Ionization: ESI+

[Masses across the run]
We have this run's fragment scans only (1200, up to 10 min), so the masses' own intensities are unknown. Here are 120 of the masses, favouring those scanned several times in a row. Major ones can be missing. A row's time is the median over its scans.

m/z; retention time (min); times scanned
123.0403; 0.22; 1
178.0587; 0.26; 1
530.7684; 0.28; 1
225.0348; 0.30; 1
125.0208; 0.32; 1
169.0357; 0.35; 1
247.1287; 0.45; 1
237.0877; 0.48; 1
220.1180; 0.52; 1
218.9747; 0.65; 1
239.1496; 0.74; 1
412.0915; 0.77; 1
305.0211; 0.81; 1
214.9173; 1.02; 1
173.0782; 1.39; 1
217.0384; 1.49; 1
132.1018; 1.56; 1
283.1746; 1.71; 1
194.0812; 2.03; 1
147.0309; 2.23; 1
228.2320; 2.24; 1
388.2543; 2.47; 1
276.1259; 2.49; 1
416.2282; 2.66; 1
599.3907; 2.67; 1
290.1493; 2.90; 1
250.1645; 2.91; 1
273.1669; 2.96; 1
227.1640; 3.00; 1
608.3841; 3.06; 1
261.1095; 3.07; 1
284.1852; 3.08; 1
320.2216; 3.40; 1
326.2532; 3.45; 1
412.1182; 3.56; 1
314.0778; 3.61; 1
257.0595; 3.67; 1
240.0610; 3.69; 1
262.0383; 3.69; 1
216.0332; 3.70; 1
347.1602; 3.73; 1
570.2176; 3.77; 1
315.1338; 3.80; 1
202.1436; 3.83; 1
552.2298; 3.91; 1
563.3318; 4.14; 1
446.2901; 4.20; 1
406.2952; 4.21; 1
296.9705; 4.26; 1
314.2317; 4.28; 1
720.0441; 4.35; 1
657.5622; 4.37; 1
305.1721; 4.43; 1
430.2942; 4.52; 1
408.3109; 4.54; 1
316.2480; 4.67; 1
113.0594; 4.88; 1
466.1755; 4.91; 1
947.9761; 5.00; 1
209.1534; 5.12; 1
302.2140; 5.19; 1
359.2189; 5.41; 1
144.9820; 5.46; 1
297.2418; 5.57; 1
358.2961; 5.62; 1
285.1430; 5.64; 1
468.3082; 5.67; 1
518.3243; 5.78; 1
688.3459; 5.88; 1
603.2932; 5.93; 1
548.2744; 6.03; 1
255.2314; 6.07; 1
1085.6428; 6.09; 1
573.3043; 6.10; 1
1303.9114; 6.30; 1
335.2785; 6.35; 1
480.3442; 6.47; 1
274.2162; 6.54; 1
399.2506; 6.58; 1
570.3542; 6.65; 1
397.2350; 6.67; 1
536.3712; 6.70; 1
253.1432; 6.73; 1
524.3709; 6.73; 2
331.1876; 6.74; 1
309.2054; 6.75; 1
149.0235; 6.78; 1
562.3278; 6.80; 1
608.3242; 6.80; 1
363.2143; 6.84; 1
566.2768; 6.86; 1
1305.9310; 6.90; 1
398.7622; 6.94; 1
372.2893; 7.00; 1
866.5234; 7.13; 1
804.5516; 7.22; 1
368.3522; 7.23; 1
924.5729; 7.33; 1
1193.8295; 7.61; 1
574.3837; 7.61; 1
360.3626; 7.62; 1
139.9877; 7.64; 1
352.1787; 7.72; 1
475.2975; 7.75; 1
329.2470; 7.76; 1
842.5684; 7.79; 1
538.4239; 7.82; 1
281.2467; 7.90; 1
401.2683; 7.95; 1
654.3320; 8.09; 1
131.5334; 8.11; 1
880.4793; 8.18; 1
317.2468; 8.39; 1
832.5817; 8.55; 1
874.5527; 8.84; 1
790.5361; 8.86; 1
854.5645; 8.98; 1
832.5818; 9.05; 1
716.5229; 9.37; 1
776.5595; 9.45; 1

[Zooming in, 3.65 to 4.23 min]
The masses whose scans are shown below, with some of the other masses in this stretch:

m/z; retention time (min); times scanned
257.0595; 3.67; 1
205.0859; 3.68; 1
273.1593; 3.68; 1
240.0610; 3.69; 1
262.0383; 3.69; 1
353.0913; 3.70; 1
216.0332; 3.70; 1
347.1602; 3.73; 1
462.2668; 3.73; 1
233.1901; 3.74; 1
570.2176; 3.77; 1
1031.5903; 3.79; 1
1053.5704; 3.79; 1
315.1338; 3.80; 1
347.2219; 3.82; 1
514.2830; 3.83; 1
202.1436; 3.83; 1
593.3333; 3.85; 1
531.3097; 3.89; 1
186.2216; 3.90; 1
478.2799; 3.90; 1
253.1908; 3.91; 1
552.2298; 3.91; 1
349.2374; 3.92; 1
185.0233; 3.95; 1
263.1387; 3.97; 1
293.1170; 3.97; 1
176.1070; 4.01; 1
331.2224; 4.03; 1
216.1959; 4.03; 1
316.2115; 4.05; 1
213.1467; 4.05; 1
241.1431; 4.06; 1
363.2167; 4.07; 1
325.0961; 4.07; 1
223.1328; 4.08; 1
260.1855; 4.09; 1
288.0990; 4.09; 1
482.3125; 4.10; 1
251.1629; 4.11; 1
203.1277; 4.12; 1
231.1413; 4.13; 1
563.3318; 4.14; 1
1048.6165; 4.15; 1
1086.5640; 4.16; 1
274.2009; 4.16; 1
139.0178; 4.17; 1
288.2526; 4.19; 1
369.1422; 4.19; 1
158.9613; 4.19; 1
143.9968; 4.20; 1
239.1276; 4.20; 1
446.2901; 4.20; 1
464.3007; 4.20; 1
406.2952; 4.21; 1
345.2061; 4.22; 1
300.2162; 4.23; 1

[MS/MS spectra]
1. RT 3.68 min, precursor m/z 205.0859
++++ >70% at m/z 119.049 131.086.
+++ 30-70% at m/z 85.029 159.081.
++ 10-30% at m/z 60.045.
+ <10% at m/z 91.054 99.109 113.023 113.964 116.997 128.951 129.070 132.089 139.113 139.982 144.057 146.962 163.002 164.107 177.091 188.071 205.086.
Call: Composition C12H13O3+; not identified further. Confidence 1.00.
Fragment ions:
m/z 205.086 precursor
m/z 177.091 C11H13O2+ loss of CO
m/z 159.081 C11H11O+ loss of CH2O2
m/z 131.086 C10H11+ loss of C2H2O3
m/z 119.049 C8H7O+ loss of C4H6O2
m/z 113.023 C5H5O3+ loss of C7H8
m/z 85.029 C4H5O2+

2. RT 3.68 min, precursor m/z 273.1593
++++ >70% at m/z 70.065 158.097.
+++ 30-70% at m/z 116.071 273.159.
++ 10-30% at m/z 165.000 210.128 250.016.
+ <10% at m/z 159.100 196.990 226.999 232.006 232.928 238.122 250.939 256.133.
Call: Ion formula probably C16H21N2O2+. Confidence 0.64.
Fragment ions:
m/z 273.159 precursor
m/z 238.122 C16H16NO+ loss of H2O + NH3
m/z 210.128 C15H16N+ loss of CH5NO2
m/z 158.097 C11H12N+
m/z 116.071 C5H10NO2+
m/z 70.065 C4H8N+

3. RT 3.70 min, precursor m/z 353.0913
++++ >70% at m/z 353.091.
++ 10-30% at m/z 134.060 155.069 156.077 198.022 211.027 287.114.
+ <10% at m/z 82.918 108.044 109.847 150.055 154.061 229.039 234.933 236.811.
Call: Formula C14H16N4O5S, ion [M+H]+. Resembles N4-Acetylsulfadimethoxine (COc1cc(OC)nc(NS(=O)(=O)c2ccc(NC(C)=O)cc2)n1) but not peak for peak; possibly an isomer. Belongs to Benzenoids / Benzene and substituted derivatives.
Fragment ions:
m/z 353.091 precursor
m/z 287.114 C14H15N4O3+ loss of H2O2S
m/z 198.022 C8H8NO3S+
m/z 156.077 C6H10N3O2+
m/z 154.061 C6H8N3O2+
m/z 150.055 C8H8NO2+
m/z 134.060 C8H8NO+
m/z 108.044 C6H6NO+

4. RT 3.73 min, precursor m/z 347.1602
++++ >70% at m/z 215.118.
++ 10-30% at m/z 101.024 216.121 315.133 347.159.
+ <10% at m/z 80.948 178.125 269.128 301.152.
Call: C18H23N2O5+; most likely C18H22N2O5 as [M+H]+. No structure assigned. Confidence 0.90.
Fragment ions:
m/z 347.159 precursor
m/z 315.133 C17H19N2O4+ loss of CH4O
m/z 215.118 C13H15N2O+
m/z 101.024 C4H5O3+

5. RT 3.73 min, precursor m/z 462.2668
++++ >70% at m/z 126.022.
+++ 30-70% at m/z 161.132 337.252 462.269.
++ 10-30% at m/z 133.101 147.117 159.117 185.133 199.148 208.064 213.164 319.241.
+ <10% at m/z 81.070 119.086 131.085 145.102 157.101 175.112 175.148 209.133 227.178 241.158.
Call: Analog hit: taurohyocholic acid | CC(CCC(=O)NCCS(=O)(=O)O)C1CCC2C3C(O)C(O)C4CC(O)CCC4(C)C3CCC12C | [M+H-2H2O]+ | delta -18.0106 | -H2O. That gives C26H40NO4S+. The scaffold is a hypothesis.
Fragment ions:
m/z 462.269 precursor
m/z 337.252 C24H33O+
m/z 319.241 C24H31+
m/z 213.164 C16H21+
m/z 209.133 C16H17+
m/z 208.064 C7H14NO4S+
m/z 199.148 C15H19+
m/z 185.133 C14H17+
m/z 175.148 C13H19+
m/z 175.112 C12H15O+
m/z 161.132 C12H17+
m/z 159.117 C12H15+
m/z 157.101 C12H13+
m/z 147.117 C11H15+
m/z 145.102 C11H13+
m/z 133.101 C10H13+
m/z 126.022 C2H8NO3S+
m/z 119.086 C9H11+
m/z 81.070 C6H9+

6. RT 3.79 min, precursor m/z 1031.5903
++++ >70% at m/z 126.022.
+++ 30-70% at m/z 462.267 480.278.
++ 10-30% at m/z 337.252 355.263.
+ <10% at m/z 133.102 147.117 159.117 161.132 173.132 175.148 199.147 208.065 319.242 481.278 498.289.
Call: Composition C52H91N2O14S2+; not identified further. Confidence 1.00.
Fragment ions:
m/z 480.278 C26H42NO5S+
m/z 462.267 C26H40NO4S+
m/z 355.263 C24H35O2+
m/z 208.065 C7H14NO4S+
m/z 199.147 C15H19+
m/z 161.132 C12H17+
m/z 159.117 C12H15+
m/z 147.117 C11H15+
m/z 126.022 C2H8NO3S+

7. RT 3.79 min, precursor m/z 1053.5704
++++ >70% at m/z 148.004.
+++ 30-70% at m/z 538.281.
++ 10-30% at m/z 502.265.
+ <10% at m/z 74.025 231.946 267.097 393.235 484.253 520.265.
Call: Composition C52H90N2NaO14S2+; not identified further. Confidence 1.00. Likely class: Steroids and steroid derivatives.
Possible structures for C26H45NO7S [2M+Na]+ (probability):
0.13 taurohyocholic acid, CC(CCC(=O)NCCS(=O)(=O)O)C1CCC2C3C(O)C(O)C4CC(O)CCC4(C)C3CCC12C
0.07 Taurocholic acid, CC(CCC(=O)NCCS(=O)(=O)O)C1CCC2C3C(O)CC4CC(O)CCC4(C)C3CC(O)C12C
0.80 none of these

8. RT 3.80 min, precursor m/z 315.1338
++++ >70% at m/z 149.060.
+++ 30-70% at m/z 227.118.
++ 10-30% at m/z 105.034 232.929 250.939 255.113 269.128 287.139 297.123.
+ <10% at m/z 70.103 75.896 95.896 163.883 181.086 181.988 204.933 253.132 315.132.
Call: Composition C17H19N2O4+; not identified further. Confidence 0.99.
Fragment ions:
m/z 315.132 precursor
m/z 297.123 C17H17N2O3+ loss of H2O
m/z 287.139 C16H19N2O3+ loss of CO
m/z 269.128 C16H17N2O2+ loss of CH2O2
m/z 255.113 C15H15N2O2+ loss of C2H4O2
m/z 227.118 C14H15N2O+ loss of C3H4O3
m/z 149.060 C9H9O2+
m/z 105.034 C7H5O+

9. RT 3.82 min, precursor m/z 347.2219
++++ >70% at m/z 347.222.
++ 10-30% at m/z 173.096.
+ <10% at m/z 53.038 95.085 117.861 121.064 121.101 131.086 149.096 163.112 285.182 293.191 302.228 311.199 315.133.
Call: Composition C21H31O4+; not identified further. Confidence 0.95.
Fragment ions:
m/z 347.222 precursor
m/z 293.191 C21H25O+ loss of 3 H2O
m/z 173.096 C12H13O+
m/z 163.112 C11H15O+
m/z 149.096 C10H13O+
m/z 131.086 C10H11+
m/z 121.101 C9H13+
m/z 121.064 C8H9O+
m/z 95.085 C7H11+
m/z 53.038 C4H5+
Possible structures for C21H30O4 [M+H]+ (probability):
0.28 UNII-5TTW07O3PA, CC12CCC(=O)C=C1CCC1C2C(=O)CC2(C)C(C(O)CO)CCC12
0.07 CC(=O)C1CCC2C3CC=C4CCC(O)C(O)C4(C)C3C(=O)CC12C
0.05 CCCCCc1cc(O)c2c(c1)OC(C)(C)C1(O)CCC(C)=CC21O
0.60 none of these

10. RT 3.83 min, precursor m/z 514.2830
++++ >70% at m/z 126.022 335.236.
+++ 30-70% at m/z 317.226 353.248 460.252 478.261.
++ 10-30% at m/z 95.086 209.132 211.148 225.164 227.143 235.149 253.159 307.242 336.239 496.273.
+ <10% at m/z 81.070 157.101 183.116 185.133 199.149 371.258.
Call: [M+H]+ of C26H43NO7S; best candidate, uncertain: 7-oxo-taurodeoxycholate, CC(CCC(=O)NCCS(=O)(=O)O)C1CCC2C3C(=O)CC4CC(O)CCC4(C)C3CC(O)C12C. Confidence 0.54.
Fragment ions:
m/z 496.273 C26H42NO6S+ loss of H2O
m/z 478.261 C26H40NO5S+ loss of 2 H2O
m/z 460.252 C26H38NO4S+ loss of 3 H2O
m/z 371.258 C24H35O3+
m/z 353.248 C24H33O2+
m/z 335.236 C24H31O+
m/z 317.226 C24H29+
m/z 307.242 C23H31+
m/z 253.159 C18H21O+
m/z 235.149 C18H19+
m/z 227.143 C16H19O+
m/z 225.164 C17H21+
m/z 211.148 C16H19+
m/z 209.132 C16H17+
m/z 199.149 C15H19+
m/z 185.133 C14H17+
m/z 157.101 C12H13+
m/z 126.022 C2H8NO3S+
m/z 95.086 C7H11+
m/z 81.070 C6H9+
Possible structures for C26H43NO7S [M+H]+ (probability):
0.54 7-oxo-taurodeoxycholate, CC(CCC(=O)NCCS(=O)(=O)O)C1CCC2C3C(=O)CC4CC(O)CCC4(C)C3CC(O)C12C
0.46 none of these

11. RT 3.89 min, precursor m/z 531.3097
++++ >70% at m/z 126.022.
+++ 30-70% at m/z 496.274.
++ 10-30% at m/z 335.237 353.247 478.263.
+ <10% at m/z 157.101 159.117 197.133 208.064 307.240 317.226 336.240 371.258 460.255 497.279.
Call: Elutes with scan 10, and together they fit one molecule, C26H43NO7S, as [M+H]+ there and [M+NH4]+ here. That would make the ion C26H47N2O7S+.
Fragment ions:
m/z 496.274 C26H42NO6S+ loss of H2O + NH3
m/z 478.263 C26H40NO5S+ loss of 2 H2O + NH3
m/z 371.258 C24H35O3+
m/z 159.117 C12H15+
m/z 126.022 C2H8NO3S+
Possible structures for C26H43NO7S [M+NH4]+ (probability):
0.14 CC(CCC(=O)NCCS(=O)(=O)O)C1CCC2C3C(=O)C(O)C4CC(O)CCC4(C)C3CCC12C (in silico)
0.86 none of these

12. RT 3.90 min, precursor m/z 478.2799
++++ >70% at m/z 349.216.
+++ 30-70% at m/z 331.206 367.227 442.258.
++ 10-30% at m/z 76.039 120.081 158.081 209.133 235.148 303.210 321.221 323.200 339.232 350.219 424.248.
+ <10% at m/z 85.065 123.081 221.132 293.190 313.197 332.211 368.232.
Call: C26H40NO7+; most likely C26H39NO7 as [M+H]+. No structure assigned. Confidence 0.91. Likely class: Steroids and steroid derivatives.
Fragment ions:
m/z 442.258 C26H36NO5+ loss of 2 H2O
m/z 424.248 C26H34NO4+ loss of 3 H2O
m/z 367.227 C24H31O3+
m/z 349.216 C24H29O2+
m/z 339.232 C23H31O2+
m/z 331.206 C24H27O+
m/z 321.221 C23H29O+
m/z 303.210 C23H27+
m/z 235.148 C18H19+
m/z 221.132 C17H17+
m/z 209.133 C16H17+
m/z 158.081 C7H12NO3+
m/z 123.081 C8H11O+
m/z 120.081 C8H10N+
m/z 85.065 C5H9O+
m/z 76.039 C2H6NO2+

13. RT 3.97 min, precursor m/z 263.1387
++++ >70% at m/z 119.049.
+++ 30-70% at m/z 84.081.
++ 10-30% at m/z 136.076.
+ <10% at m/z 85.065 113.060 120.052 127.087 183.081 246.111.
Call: Precursor ion composition C14H19N2O3+; no structure assigned.
Fragment ions:
m/z 136.076 C8H10NO+
m/z 119.049 C8H7O+
m/z 85.065 C5H9O+
m/z 84.081 C5H10N+

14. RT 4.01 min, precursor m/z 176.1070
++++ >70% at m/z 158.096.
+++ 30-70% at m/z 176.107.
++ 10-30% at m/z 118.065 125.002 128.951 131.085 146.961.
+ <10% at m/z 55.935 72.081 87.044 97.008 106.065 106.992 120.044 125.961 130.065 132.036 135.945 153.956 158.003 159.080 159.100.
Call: Composition C11H14NO+; not identified further. Confidence 0.98.
Fragment ions:
m/z 176.107 precursor
m/z 158.096 C11H12N+ loss of H2O
m/z 131.085 C10H11+ loss of CH3NO
m/z 118.065 C8H8N+ loss of C3H6O

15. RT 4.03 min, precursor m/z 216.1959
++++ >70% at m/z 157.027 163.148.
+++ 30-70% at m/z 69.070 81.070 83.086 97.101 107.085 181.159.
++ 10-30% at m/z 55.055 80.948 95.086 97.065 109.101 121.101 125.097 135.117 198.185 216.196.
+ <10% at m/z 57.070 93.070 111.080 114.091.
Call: Composition C12H26NO2+; not identified further. Confidence 1.00.
Fragment ions:
m/z 216.196 precursor
m/z 198.185 C12H24NO+ loss of H2O
m/z 181.159 C12H21O+ loss of H2O + NH3
m/z 163.148 C12H19+ loss of 2 H2O + NH3
m/z 135.117 C10H15+
m/z 121.101 C9H13+
m/z 114.091 C6H12NO+
m/z 111.080 C7H11O+
m/z 109.101 C8H13+
m/z 107.085 C8H11+
m/z 97.101 C7H13+
m/z 97.065 C6H9O+
m/z 95.086 C7H11+
m/z 93.070 C7H9+
m/z 83.086 C6H11+
m/z 81.070 C6H9+
m/z 69.070 C5H9+
m/z 57.070 C4H9+
m/z 55.055 C4H7+
Possible structures for C12H25NO2 [M+H]+ (probability):
0.15 12-hydroxydodecanamide, NC(=O)CCCCCCCCCCCO
0.07 3-hydroxydodecanamide, CCCCCCCCCC(O)CC(N)=O
0.78 none of these

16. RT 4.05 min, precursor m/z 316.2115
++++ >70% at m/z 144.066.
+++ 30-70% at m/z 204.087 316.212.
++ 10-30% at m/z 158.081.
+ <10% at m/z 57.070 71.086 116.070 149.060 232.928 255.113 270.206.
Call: C16H30NO5+; most likely C16H29NO5 as [M+H]+. No structure assigned. Confidence 0.98. Likely class: Carboxylic acids and derivatives.
Fragment ions:
m/z 316.212 precursor
m/z 270.206 C15H28NO3+ loss of CH2O2
m/z 204.087 C8H14NO5+
m/z 158.081 C7H12NO3+
m/z 149.060 C9H9O2+
m/z 144.066 C6H10NO3+
m/z 116.070 C5H10NO2+

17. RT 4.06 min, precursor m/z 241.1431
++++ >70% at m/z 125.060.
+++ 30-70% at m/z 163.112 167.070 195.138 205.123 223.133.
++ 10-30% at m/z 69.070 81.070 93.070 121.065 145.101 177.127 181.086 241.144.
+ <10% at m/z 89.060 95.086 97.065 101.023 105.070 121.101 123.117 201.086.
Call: C13H21O4+; most likely C13H20O4 as [M+H]+. No structure assigned. Confidence 0.94.
Fragment ions:
m/z 241.144 precursor
m/z 223.133 C13H19O3+ loss of H2O
m/z 205.123 C13H17O2+ loss of 2 H2O
m/z 195.138 C12H19O2+ loss of CH2O2
m/z 181.086 C10H13O3+ loss of C3H8O
m/z 177.127 C12H17O+ loss of CH2O2 + H2O
m/z 167.070 C9H11O3+ loss of C4H10O
m/z 163.112 C11H15O+ loss of C2H6O3
m/z 145.101 C11H13+
m/z 125.060 C7H9O2+
m/z 123.117 C9H15+
m/z 121.101 C9H13+
m/z 121.065 C8H9O+
m/z 101.023 C4H5O3+
m/z 97.065 C6H9O+
m/z 95.086 C7H11+
m/z 93.070 C7H9+
m/z 89.060 C4H9O2+
m/z 81.070 C6H9+
m/z 69.070 C5H9+

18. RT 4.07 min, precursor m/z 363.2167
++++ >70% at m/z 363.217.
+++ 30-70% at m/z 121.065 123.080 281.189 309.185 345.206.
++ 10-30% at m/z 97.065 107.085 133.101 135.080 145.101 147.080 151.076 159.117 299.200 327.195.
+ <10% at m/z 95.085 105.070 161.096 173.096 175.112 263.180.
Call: C21H31O5+; most likely C21H30O5 as [M+H]+. No structure assigned. Confidence 0.99. Likely class: Steroids and steroid derivatives.
Fragment ions:
m/z 363.217 precursor
m/z 345.206 C21H29O4+ loss of H2O
m/z 327.195 C21H27O3+ loss of 2 H2O
m/z 309.185 C21H25O2+ loss of 3 H2O
m/z 299.200 C20H27O2+ loss of CH2O2 + H2O
m/z 281.189 C20H25O+
m/z 263.180 C20H23+
m/z 175.112 C12H15O+
m/z 173.096 C12H13O+
m/z 161.096 C11H13O+
m/z 159.117 C12H15+
m/z 151.076 C9H11O2+
m/z 147.080 C10H11O+
m/z 145.101 C11H13+
m/z 135.080 C9H11O+
m/z 133.101 C10H13+
m/z 123.080 C8H11O+
m/z 121.065 C8H9O+
m/z 107.085 C8H11+
m/z 105.070 C8H9+
m/z 97.065 C6H9O+
m/z 95.085 C7H11+
Possible structures for C21H30O5 [M+H]+ (probability):
0.13 Hydrocortisone, CC12CCC(=O)C=C1CCC1C2C(O)CC2(C)C1CCC2(O)C(=O)CO
0.07 6-Hydroxycorticosterone, CC12CCC(=O)C=C1C(O)CC1C2C(O)CC2(C)C(C(=O)CO)CCC12
0.06 CC12CCC(=O)C=C1CCC1C2C(O)CC2(C=O)C(C(O)CO)CCC12
0.05 CC12CCC(=O)C=C1CCC1C2C(O)CC2(C)C(C(=O)C(O)O)CCC12
0.69 none of these

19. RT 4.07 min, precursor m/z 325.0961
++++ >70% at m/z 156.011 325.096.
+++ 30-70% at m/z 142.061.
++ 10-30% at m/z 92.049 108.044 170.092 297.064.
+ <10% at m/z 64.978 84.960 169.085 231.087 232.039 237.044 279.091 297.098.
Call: C13H17N4O4S+; most likely C13H16N4O4S as [M+H]+. No structure assigned. Confidence 1.00. Likely class: Benzene and substituted derivatives.
Fragment ions:
m/z 325.096 precursor
m/z 297.064 C11H13N4O4S+ loss of C2H4
m/z 231.087 C11H11N4O2+ loss of C2H6O2S
m/z 170.092 C7H12N3O2+
m/z 156.011 C6H6NO2S+
m/z 142.061 C5H8N3O2+
m/z 108.044 C6H6NO+
m/z 92.049 C6H6N+
Possible structures for C13H16N4O4S [M+H]+ (probability):
0.09 CCOc1nc(NS(=O)(=O)c2ccc(N)cc2)cc(OC)n1 (in silico)
0.05 CCOc1cc(NS(=O)(=O)c2ccc(N)cc2)nc(OC)n1 (in silico)
0.03 CCOc1cc(OC)nc(NS(=O)(=O)c2ccc(N)cc2)n1 (in silico)
0.83 none of these

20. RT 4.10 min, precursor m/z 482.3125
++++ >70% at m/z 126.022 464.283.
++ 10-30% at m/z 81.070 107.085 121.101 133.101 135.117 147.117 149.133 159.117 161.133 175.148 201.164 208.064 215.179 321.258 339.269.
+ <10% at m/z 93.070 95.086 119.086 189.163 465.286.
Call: By mass alone: 161.133 C12H17+, 159.117 C12H15+, 149.133 C11H17+, 147.117 C11H15+, 135.117 C10H15+, 133.101 C10H13+, 121.101 C9H13+, 119.086 C9H11+, 107.085 C8H11+, 95.086 C7H11+, 93.070 C7H9+, 81.070 C6H9+. No formula scored well. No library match.

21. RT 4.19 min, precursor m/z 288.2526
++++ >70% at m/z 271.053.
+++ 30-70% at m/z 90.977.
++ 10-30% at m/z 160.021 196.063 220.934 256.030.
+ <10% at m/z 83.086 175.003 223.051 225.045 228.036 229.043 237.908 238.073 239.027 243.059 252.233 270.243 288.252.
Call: Composition C16H34NO3+; not identified further. This scan alone may not settle the call. Much of the strong signal is not assigned to this ion.

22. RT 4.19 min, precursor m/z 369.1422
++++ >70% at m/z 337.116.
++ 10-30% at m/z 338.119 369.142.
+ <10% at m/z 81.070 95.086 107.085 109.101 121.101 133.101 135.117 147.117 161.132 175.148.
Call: C18H22N2NaO5+; most likely C18H22N2O5 as [M+Na]+. No structure assigned. This ion alone may not settle the call. Confidence 0.84.
Fragment ions:
m/z 369.142 precursor
m/z 337.116 C17H18N2NaO4+ loss of CH4O
m/z 161.132 C12H17+
m/z 147.117 C11H15+
m/z 135.117 C10H15+
m/z 109.101 C8H13+

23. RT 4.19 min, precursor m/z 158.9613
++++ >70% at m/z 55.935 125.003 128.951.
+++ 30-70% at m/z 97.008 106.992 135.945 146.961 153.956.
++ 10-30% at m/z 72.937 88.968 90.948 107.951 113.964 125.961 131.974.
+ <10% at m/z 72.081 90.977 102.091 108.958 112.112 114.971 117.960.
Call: Likely salt cluster ion. Confidence 0.80.

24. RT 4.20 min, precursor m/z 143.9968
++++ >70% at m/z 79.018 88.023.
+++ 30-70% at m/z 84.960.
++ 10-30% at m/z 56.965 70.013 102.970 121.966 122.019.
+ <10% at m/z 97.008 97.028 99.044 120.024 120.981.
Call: Likely inorganic or metal-containing ion. This scan alone may not settle the call. Confidence 0.78.

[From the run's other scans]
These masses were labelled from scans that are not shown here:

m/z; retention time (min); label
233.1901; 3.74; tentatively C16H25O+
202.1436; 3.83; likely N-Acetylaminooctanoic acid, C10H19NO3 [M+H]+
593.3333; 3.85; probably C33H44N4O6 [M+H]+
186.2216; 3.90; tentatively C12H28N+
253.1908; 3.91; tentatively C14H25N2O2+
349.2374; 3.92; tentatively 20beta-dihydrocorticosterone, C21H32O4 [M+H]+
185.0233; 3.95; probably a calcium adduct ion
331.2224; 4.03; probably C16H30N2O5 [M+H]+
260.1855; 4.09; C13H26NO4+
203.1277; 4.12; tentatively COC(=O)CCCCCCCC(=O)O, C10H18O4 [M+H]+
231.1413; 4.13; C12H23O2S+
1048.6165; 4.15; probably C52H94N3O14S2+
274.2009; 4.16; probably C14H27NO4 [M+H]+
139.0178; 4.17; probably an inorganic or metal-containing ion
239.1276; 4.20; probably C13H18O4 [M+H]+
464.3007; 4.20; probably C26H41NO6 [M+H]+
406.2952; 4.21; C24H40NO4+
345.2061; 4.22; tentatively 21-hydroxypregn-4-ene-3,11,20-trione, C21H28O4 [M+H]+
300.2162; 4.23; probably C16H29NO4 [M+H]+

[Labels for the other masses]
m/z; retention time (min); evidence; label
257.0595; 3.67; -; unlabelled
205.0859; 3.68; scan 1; C12H13O3+
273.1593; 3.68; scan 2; tentatively C16H21N2O2+
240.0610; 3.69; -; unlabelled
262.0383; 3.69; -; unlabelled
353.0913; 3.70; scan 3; tentatively N4-Acetylsulfadimethoxine or an isomer, C14H16N4O5S [M+H]+
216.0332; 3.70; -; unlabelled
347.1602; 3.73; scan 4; probably C18H22N2O5 [M+H]+
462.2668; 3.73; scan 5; C26H40NO4S+
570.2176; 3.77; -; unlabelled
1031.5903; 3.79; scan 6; C52H91N2O14S2+
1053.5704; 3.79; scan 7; C52H90N2NaO14S2+
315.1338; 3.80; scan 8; C17H19N2O4+
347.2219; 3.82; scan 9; C21H31O4+
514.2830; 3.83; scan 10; tentatively 7-oxo-taurodeoxycholate, C26H43NO7S [M+H]+
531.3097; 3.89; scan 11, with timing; probably [M+NH4]+ of the molecule that gives 514.2830 (tentatively 7-oxo-taurodeoxycholate)
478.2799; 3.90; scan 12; probably C26H39NO7 [M+H]+
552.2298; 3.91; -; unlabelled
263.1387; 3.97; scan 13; C14H19N2O3+
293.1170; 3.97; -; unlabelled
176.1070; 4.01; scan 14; C11H14NO+
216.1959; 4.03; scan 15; C12H26NO2+
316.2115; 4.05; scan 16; probably C16H29NO5 [M+H]+
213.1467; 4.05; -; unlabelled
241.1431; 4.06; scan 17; probably C13H20O4 [M+H]+
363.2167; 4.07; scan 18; probably C21H30O5 [M+H]+
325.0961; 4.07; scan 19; probably C13H16N4O4S [M+H]+
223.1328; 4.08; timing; probably [M+H-H2O]+ of the molecule that gives 241.1431 (C13H20O4)
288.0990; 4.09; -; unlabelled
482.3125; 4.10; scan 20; unlabelled
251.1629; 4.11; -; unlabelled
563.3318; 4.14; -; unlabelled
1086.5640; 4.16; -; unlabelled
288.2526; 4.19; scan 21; probably C16H34NO3+ (the spectrum may be mixed)
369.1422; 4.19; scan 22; probably C18H22N2O5 [M+Na]+
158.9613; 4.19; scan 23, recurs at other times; probably a salt cluster ion (perhaps background, or a peak's tail)
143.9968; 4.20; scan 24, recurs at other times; probably an inorganic or metal-containing ion (perhaps background, or a peak's tail)
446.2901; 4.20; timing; probably [M+H-H2O]+ of the molecule that gives 464.3007 (C26H41NO6)

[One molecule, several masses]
- At 3.83 min, 2 masses probably come from one molecule, tentatively 7-oxo-taurodeoxycholate (C26H43NO7S): 514.2830 [M+H]+ and 531.3097 [M+NH4]+.
- At 4.06 min, 2 masses probably come from one molecule, C13H20O4: 241.1431 [M+H]+ and 223.1328 [M+H-H2O]+.
- At 4.20 min, 2 masses probably come from one molecule, C26H41NO6: 464.3007 [M+H]+ and 446.2901 [M+H-H2O]+.